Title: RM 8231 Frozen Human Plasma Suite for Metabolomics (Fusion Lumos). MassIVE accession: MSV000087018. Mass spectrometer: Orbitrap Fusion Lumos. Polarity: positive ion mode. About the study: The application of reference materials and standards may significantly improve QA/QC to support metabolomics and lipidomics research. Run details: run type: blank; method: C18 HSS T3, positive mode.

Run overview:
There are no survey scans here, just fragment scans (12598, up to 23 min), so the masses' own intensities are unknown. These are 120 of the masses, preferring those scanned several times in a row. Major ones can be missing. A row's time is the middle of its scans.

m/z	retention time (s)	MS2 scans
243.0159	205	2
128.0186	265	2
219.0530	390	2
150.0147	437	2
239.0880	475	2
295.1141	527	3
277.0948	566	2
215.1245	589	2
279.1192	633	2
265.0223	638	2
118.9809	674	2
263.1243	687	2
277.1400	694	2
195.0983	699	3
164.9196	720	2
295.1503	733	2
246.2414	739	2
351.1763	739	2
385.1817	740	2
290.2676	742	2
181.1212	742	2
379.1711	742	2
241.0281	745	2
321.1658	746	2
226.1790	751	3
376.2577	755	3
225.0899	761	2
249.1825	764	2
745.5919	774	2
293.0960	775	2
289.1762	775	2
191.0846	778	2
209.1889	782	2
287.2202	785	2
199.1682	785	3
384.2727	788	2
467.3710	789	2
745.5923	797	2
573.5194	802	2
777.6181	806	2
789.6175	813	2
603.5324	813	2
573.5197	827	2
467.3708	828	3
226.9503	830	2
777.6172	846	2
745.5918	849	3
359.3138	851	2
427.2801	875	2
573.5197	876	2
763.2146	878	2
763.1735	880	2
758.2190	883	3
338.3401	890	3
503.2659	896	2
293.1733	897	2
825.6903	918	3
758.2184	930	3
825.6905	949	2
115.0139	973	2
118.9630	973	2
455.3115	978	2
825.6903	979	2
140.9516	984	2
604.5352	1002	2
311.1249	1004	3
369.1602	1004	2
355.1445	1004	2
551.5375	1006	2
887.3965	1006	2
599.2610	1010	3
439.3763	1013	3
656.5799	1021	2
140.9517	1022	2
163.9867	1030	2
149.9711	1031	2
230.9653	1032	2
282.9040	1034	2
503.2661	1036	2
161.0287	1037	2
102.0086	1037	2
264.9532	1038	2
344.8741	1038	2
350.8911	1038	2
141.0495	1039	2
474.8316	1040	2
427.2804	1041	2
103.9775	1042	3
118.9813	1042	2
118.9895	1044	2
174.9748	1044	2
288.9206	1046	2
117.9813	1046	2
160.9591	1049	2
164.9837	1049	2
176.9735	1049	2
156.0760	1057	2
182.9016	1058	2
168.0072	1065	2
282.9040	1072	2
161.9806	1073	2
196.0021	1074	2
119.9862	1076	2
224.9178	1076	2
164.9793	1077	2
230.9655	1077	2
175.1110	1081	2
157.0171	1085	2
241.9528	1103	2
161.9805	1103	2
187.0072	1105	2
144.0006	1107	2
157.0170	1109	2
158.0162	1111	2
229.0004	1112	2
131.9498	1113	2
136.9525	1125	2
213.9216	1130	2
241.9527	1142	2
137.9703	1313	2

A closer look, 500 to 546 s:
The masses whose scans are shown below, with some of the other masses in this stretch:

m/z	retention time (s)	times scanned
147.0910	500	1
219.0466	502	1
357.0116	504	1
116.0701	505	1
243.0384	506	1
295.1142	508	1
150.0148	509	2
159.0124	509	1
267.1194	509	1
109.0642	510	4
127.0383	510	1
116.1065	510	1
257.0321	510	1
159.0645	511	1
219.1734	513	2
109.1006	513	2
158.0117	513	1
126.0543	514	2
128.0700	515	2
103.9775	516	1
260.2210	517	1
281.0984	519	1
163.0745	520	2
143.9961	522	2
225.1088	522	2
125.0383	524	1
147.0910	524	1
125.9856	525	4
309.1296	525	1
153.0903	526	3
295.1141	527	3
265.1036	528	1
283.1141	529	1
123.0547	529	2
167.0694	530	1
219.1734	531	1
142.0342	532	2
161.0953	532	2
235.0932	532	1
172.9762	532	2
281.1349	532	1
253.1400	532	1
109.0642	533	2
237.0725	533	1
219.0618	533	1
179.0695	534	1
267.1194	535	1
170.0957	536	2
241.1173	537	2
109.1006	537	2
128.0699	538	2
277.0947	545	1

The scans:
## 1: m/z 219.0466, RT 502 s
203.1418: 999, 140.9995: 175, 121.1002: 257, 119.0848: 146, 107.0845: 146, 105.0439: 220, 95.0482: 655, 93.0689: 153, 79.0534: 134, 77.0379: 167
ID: Best structure, with high confidence: Diphenylsulfone, O=S(=O)(c1ccccc1)c1ccccc1 (C12H10O2S, [M+H]+).

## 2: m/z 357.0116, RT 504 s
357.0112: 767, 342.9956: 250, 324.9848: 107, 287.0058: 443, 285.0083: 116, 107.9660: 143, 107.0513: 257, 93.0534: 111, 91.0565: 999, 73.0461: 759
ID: Losses from the precursor: CH4O to 324.9848. By mass alone: 93.0534 C3H9O3+.

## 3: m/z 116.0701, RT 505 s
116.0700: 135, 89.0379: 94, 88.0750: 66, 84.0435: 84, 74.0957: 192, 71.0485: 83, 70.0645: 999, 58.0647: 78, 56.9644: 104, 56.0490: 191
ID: Tentatively Proline, O=C(O)C1CCCN1 (C5H9NO2, [M+H]+). Likely class: Carboxylic acids and derivatives.
Ranked candidates for C5H9NO2 [M+H]+: Proline, O=C(O)C1CCCN1 (0.69) | none of these (0.31)
Peaks: m/z 116.0700 C5H10NO2+ precursor | m/z 88.0750 C4H10NO+ | m/z 84.0435 C4H6NO+ | m/z 71.0485 C4H7O+ | m/z 70.0645 C4H8N+ | m/z 58.0647 C3H8N+ | m/z 56.0490 C3H6N+

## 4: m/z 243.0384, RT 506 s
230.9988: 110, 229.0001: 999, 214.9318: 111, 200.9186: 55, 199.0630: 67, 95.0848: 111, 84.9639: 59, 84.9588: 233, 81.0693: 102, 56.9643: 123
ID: Not annotated.

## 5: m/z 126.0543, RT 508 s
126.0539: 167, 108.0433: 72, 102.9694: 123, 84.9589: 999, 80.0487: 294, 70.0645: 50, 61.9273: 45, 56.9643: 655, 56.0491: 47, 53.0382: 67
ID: Ion C6H8NO2+, likely [M+H]+ of C6H7NO2; structure open. Some main peaks are unassigned, so the spectrum may be mixed.

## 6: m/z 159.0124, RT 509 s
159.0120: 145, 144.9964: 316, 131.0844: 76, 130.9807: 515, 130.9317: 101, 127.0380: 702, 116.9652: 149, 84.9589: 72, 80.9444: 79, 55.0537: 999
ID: Losses from the precursor: C2H4 to 130.9807, C3H6 to 116.9652. By mass alone: 55.0537 C4H7+.

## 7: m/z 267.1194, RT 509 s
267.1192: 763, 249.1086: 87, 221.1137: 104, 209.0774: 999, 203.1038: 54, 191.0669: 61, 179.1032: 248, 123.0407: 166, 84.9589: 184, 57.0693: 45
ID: Ion C12H20NaO5+, likely [M+Na]+ of C12H20O5; structure open.
Peaks: m/z 267.1192 C12H20NaO5+ precursor | m/z 249.1086 C12H18NaO4+ | m/z 221.1137 C11H18NaO3+ | m/z 209.0774 C9H14NaO4+ | m/z 191.0669 C9H12NaO3+ | m/z 179.1032 C9H16NaO2+ | m/z 123.0407 C5H8NaO2+ | m/z 57.0693 C4H9+

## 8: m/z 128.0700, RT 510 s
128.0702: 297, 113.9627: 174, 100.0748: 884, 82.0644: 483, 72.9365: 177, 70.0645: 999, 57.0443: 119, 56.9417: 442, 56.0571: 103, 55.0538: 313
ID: Tentative formulas, best first: C6H10NO2+ 0.54. If right, neutral C6H9NO2, [M+H]+. If C6H10NO2+: fragments: 100.0748 C5H10NO+, 82.0644 C5H8N+, 70.0645 C4H8N+, 55.0538 C4H7+. Losses from the precursor: CO to 100.0748, CH2O2 to 82.0644.

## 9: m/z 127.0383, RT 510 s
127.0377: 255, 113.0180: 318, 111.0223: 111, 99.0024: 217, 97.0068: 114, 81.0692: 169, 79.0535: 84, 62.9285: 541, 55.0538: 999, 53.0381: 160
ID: Ion formula probably C6H7O3+. Some main peaks are unassigned, so the spectrum may be mixed.

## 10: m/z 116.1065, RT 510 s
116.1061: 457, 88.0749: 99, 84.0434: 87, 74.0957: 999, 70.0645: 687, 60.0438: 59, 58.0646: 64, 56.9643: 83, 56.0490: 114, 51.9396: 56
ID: Ion formula C6H14NO+; adduct and structure open.
Peaks: m/z 116.1061 C6H14NO+ precursor | m/z 88.0749 C4H10NO+ | m/z 74.0957 C4H12N+ | m/z 70.0645 C4H8N+ | m/z 60.0438 C2H6NO+ | m/z 58.0646 C3H8N+ | m/z 56.0490 C3H6N+

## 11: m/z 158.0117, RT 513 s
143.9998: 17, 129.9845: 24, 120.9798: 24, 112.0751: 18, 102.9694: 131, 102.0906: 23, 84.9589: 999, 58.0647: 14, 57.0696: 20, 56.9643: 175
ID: Reads as calcium adduct ion (CaC4H8NO3+).

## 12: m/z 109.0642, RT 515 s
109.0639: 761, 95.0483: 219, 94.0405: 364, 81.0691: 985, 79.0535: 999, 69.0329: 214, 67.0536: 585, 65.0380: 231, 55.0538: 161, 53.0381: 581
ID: Ion formula C7H9O+; adduct and structure open.
Peaks: m/z 109.0639 C7H9O+ precursor | m/z 95.0483 C6H7O+ | m/z 94.0405 C6H6O+• | m/z 81.0691 C6H9+ | m/z 79.0535 C6H7+ | m/z 69.0329 C4H5O+ | m/z 67.0536 C5H7+ | m/z 65.0380 C5H5+ | m/z 55.0538 C4H7+ | m/z 53.0381 C4H5+

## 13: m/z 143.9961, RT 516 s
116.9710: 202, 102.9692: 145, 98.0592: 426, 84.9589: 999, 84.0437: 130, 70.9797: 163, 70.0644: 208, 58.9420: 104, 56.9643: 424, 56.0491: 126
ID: No confident match or formula.

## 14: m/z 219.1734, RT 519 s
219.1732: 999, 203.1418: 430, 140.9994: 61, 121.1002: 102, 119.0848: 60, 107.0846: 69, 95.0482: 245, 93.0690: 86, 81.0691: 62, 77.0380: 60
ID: Ion formula C15H23O+; adduct and structure open.
Ranked candidates: 3,5-Di-tert-butyl-4-hydroxybenzyl alcohol, CC(C)(C)c1cc(CO)cc(C(C)(C)C)c1O as [M+H-H2O]+ (0.19) | Muurolladie-3-One, CC1=CC2C(CC1=O)C(C)=CCC2C(C)C as [M+H]+ (0.04) | none of these (0.77)
Peaks: m/z 219.1732 C15H23O+ precursor | m/z 203.1418 C14H19O+ | m/z 121.1002 C9H13+ | m/z 119.0848 C9H11+ | m/z 107.0846 C8H11+ | m/z 95.0482 C6H7O+ | m/z 93.0690 C7H9+ | m/z 81.0691 C6H9+ | m/z 77.0380 C6H5+

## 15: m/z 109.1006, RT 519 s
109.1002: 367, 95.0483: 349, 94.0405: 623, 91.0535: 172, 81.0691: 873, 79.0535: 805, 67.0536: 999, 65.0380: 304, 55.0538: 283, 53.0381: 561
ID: Ion formula C8H13+; adduct and structure open. May be an in-source fragment.
Peaks: m/z 109.1002 C8H13+ precursor | m/z 81.0691 C6H9+ | m/z 79.0535 C6H7+ | m/z 67.0536 C5H7+ | m/z 65.0380 C5H5+ | m/z 55.0538 C4H7+ | m/z 53.0381 C4H5+

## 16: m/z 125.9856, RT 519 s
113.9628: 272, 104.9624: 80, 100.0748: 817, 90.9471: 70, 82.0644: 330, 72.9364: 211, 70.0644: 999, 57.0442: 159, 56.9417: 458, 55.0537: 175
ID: Unknown.

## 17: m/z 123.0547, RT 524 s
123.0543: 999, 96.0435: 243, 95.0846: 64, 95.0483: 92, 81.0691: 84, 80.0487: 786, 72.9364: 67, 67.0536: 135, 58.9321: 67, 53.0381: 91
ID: [M+H]+ of C6H6N2O. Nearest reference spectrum Nicotinamide, NC(=O)c1cccnc1; the fit is partial, so an isomer is as likely. The spectrum does not separate it from Isonicotinamide (NC(=O)c1ccncc1).
Peaks: m/z 123.0543 C6H7N2O+ precursor | m/z 96.0435 C5H6NO+ | m/z 80.0487 C5H6N+ | m/z 53.0381 C4H5+

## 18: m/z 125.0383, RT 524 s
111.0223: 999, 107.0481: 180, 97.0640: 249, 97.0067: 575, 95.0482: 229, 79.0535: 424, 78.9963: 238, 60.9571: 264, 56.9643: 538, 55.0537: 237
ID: Losses from the precursor: C2H4 to 97.0067, C2H6O to 78.9963.

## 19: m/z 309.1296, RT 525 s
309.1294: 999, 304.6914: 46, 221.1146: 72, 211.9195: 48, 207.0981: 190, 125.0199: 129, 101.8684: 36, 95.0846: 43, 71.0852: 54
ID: Ion C14H22NaO6+, likely [M+Na]+ of C14H22O6; structure open.
Ranked candidates for C14H22O6 [M+Na]+: 5-(3-oxobutanoyloxy)hexan-2-yl 3-oxobutanoate, CC(=O)CC(=O)OC(C)CCC(C)OC(=O)CC(C)=O (0.05) | [3-methyl-5-(3-oxobutanoyloxy)pentyl] 3-oxobutanoate, CC(=O)CC(=O)OCCC(C)CCOC(=O)CC(C)=O (0.04) | 1-(3-oxobutanoyloxy)hexyl 3-oxobutanoate, CCCCCC(OC(=O)CC(C)=O)OC(=O)CC(C)=O (0.04) | 6-(3-oxobutanoyloxy)hexyl 3-oxobutanoate, CC(=O)CC(=O)OCCCCCCOC(=O)CC(C)=O (0.03) | none of these (0.84)
Peaks: m/z 309.1294 C14H22NaO6+ precursor | m/z 221.1146 C13H17O3+ | m/z 207.0981 C10H16NaO3+ | m/z 125.0199 C4H6NaO3+ | m/z 95.0846 C7H11+ | m/z 71.0852 C5H11+

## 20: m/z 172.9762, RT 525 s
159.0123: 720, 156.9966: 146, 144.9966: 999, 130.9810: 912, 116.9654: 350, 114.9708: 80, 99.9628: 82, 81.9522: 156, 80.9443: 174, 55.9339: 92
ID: Reads as inorganic or metal-containing ion.

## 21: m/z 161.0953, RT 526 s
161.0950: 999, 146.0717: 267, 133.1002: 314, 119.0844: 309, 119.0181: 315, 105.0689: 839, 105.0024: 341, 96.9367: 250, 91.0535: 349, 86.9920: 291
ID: Ion formula C11H13O+; adduct and structure open.
Peaks: m/z 161.0950 C11H13O+ precursor | m/z 146.0717 C10H10O+• | m/z 133.1002 C10H13+ | m/z 119.0844 C9H11+ | m/z 105.0689 C8H9+ | m/z 91.0535 C7H7+

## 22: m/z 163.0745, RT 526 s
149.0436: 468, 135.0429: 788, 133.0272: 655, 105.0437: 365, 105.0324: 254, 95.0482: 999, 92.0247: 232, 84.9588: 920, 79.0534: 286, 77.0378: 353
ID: Ion formula C10H11O2+; adduct and structure open.
Ranked candidates: Allyl benzoate, C=CCOC(=O)c1ccccc1 as [M+H]+ (0.08) | Ethyl 2-methoxybenzoate, CCOC(=O)c1ccccc1OC as [M+H-H2O]+ (0.06) | none of these (0.86)
Peaks: m/z 135.0429 C8H7O2+ | m/z 133.0272 C8H5O2+ | m/z 105.0324 C7H5O+ | m/z 95.0482 C6H7O+ | m/z 92.0247 C6H4O+• | m/z 79.0534 C6H7+ | m/z 77.0378 C6H5+

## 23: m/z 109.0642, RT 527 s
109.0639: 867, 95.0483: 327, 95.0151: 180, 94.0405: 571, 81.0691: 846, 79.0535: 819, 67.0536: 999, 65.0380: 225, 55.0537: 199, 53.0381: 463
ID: Ion formula C7H9O+; adduct and structure open.
Peaks: m/z 109.0639 C7H9O+ precursor | m/z 95.0483 C6H7O+ | m/z 94.0405 C6H6O+• | m/z 81.0691 C6H9+ | m/z 79.0535 C6H7+ | m/z 67.0536 C5H7+ | m/z 65.0380 C5H5+ | m/z 55.0537 C4H7+ | m/z 53.0381 C4H5+

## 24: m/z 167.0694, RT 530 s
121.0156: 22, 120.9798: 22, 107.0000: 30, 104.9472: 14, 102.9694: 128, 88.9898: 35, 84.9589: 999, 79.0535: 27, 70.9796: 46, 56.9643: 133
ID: Ion formula probably C9H11O3+. This spectrum alone may not be enough to confirm it. Some main peaks are unassigned, so the spectrum may be mixed.

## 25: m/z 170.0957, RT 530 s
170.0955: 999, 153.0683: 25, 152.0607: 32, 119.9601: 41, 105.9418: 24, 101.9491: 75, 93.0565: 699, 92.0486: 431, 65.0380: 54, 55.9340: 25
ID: Ion formula C12H12N+; adduct and structure open.
Peaks: m/z 170.0955 C12H12N+ precursor | m/z 93.0565 C6H7N+• | m/z 92.0486 C6H6N+ | m/z 65.0380 C5H5+

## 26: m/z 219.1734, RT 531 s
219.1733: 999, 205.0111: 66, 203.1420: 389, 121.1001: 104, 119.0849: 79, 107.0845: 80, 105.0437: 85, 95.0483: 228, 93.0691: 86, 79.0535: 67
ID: Ion formula C15H23O+; adduct and structure open.
Ranked candidates: 3,5-Di-tert-butyl-4-hydroxybenzyl alcohol, CC(C)(C)c1cc(CO)cc(C(C)(C)C)c1O as [M+H-H2O]+ (0.19) | Muurolladie-3-One, CC1=CC2C(CC1=O)C(C)=CCC2C(C)C as [M+H]+ (0.04) | none of these (0.77)
Peaks: m/z 219.1733 C15H23O+ precursor | m/z 203.1420 C14H19O+ | m/z 121.1001 C9H13+ | m/z 119.0849 C9H11+ | m/z 107.0845 C8H11+ | m/z 95.0483 C6H7O+ | m/z 93.0691 C7H9+ | m/z 79.0535 C6H7+

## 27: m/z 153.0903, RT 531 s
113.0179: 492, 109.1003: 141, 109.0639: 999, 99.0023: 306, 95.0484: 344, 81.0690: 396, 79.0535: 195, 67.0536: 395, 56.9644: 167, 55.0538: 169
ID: Ion formula C9H13O2+; adduct and structure open.
Ranked candidates for C9H12O2 [M+H]+: Cc1ccc(C(C)CC=O)o1 (0.46) | 2-methyl-5-(2-oxoethyl)cyclopent-1-ene-1-carbaldehyde, CC1=C(C=O)C(CC=O)CC1 (0.11) | 4-(3H-furan-2-ylidene)-3-methylbutanal, CC(C=C1CC=CO1)CC=O (0.04) | none of these (0.39)
Peaks: m/z 109.1003 C8H13+ | m/z 109.0639 C7H9O+ | m/z 95.0484 C6H7O+ | m/z 81.0690 C6H9+ | m/z 79.0535 C6H7+ | m/z 67.0536 C5H7+ | m/z 55.0538 C4H7+

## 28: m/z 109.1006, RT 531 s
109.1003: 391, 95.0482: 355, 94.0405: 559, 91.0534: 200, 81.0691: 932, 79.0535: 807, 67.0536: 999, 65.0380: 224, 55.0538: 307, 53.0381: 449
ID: Ion formula C8H13+; adduct and structure open. May be an in-source fragment.
Peaks: m/z 109.1003 C8H13+ precursor | m/z 81.0691 C6H9+ | m/z 79.0535 C6H7+ | m/z 67.0536 C5H7+ | m/z 65.0380 C5H5+ | m/z 55.0538 C4H7+ | m/z 53.0381 C4H5+

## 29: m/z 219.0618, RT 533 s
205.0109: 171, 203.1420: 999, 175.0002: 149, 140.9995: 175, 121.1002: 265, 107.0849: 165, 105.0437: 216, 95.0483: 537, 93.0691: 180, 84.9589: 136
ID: Ion formula probably C10H12NaO4+.

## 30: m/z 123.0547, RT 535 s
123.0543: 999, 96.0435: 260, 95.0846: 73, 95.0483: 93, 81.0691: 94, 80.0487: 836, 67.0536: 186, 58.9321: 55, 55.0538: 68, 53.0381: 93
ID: Best structure, with high confidence: Nicotinamide, NC(=O)c1cccnc1 (C6H6N2O, [M+H]+). Likely class: Pyridines and derivatives.
Ranked candidates for C6H6N2O [M+H]+: Nicotinamide, NC(=O)c1cccnc1 (0.94) | none of these (0.06)
Peaks: m/z 123.0543 C6H7N2O+ precursor | m/z 96.0435 C5H6NO+ | m/z 80.0487 C5H6N+ | m/z 67.0536 C5H7+ | m/z 55.0538 C4H7+ | m/z 53.0381 C4H5+

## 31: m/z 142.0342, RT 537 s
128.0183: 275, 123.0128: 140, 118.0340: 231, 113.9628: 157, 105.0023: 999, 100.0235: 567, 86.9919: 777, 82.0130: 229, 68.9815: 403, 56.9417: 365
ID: Losses from the precursor: C2H2O to 100.0235, C2H4O2 to 82.0130.

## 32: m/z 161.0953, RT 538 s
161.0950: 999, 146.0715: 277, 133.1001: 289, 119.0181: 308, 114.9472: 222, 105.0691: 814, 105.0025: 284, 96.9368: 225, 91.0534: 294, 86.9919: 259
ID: Ion formula C11H13O+; adduct and structure open.
Peaks: m/z 161.0950 C11H13O+ precursor | m/z 146.0715 C10H10O+• | m/z 133.1001 C10H13+ | m/z 105.0691 C8H9+ | m/z 91.0534 C7H7+

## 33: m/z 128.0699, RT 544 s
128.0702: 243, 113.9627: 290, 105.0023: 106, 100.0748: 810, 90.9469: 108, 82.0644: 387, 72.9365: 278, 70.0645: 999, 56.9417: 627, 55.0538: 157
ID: Losses from the precursor: CO to 100.0748, CH2O2 to 82.0644. By mass alone: 82.0644 C5H8N+, 70.0645 C4H8N+, 55.0538 C4H7+. Often a marker: 70.0645 (proline immonium); isomers are possible.

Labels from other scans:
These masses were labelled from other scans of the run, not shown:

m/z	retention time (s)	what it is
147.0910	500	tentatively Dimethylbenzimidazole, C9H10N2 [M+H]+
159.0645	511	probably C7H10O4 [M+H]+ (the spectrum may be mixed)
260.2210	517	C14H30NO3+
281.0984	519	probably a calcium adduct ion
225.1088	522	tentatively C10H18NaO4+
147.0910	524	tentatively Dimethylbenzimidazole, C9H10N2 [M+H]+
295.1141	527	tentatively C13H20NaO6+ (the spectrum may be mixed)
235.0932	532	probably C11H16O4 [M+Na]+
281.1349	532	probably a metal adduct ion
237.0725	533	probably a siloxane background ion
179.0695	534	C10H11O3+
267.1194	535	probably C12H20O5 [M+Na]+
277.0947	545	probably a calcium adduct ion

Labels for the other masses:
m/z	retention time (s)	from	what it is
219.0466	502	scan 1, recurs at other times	likely Diphenylsulfone, C12H10O2S [M+H]+, usually a lab contaminant (perhaps background, or a peak's tail)
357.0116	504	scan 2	unknown
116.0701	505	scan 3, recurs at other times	tentatively Proline, C5H9NO2 [M+H]+ (perhaps background, or a peak's tail)
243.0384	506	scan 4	unknown
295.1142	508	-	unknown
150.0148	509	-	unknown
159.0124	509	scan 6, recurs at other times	unknown (perhaps background, or a peak's tail)
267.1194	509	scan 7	probably C12H20O5 [M+Na]+
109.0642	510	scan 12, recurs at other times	C7H9O+ (perhaps background, or a peak's tail)
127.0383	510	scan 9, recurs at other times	tentatively C6H7O3+ (the spectrum may be mixed) (perhaps background, or a peak's tail)
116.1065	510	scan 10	C6H14NO+
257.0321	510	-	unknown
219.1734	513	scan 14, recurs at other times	C15H23O+ (perhaps background, or a peak's tail)
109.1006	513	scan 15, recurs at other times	C8H13+ (perhaps background, or a peak's tail)
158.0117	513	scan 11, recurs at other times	probably a calcium adduct ion (perhaps background, or a peak's tail)
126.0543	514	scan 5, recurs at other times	probably C6H7NO2 [M+H]+ (the spectrum may be mixed) (perhaps background, or a peak's tail)
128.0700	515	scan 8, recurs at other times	unknown (perhaps background, or a peak's tail)
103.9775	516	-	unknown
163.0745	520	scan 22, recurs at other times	C10H11O2+ (perhaps background, or a peak's tail)
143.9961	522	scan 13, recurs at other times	unknown (perhaps background, or a peak's tail)
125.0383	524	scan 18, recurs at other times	unknown (perhaps background, or a peak's tail)
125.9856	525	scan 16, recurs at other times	unknown (perhaps background, or a peak's tail)
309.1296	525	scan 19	probably C14H22O6 [M+Na]+
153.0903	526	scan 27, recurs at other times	C9H13O2+ (perhaps background, or a peak's tail)
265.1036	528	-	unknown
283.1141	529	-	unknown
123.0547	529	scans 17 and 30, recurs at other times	Nicotinamide, C6H6N2O [M+H]+ (perhaps background, or a peak's tail)
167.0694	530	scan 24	tentatively C9H11O3+ (the spectrum may be mixed)
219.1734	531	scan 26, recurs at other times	C15H23O+ (perhaps background, or a peak's tail)
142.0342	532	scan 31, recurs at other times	unknown (perhaps background, or a peak's tail)
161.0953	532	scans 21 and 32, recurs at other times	C11H13O+ (perhaps background, or a peak's tail)
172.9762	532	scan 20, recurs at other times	probably an inorganic or metal-containing ion (perhaps background, or a peak's tail)
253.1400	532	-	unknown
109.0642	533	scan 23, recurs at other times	C7H9O+ (perhaps background, or a peak's tail)
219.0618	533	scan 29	tentatively C10H12NaO4+
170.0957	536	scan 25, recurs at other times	C12H12N+ (perhaps background, or a peak's tail)
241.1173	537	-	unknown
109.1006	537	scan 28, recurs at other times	C8H13+ (perhaps background, or a peak's tail)
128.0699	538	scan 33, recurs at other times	unknown (perhaps background, or a peak's tail)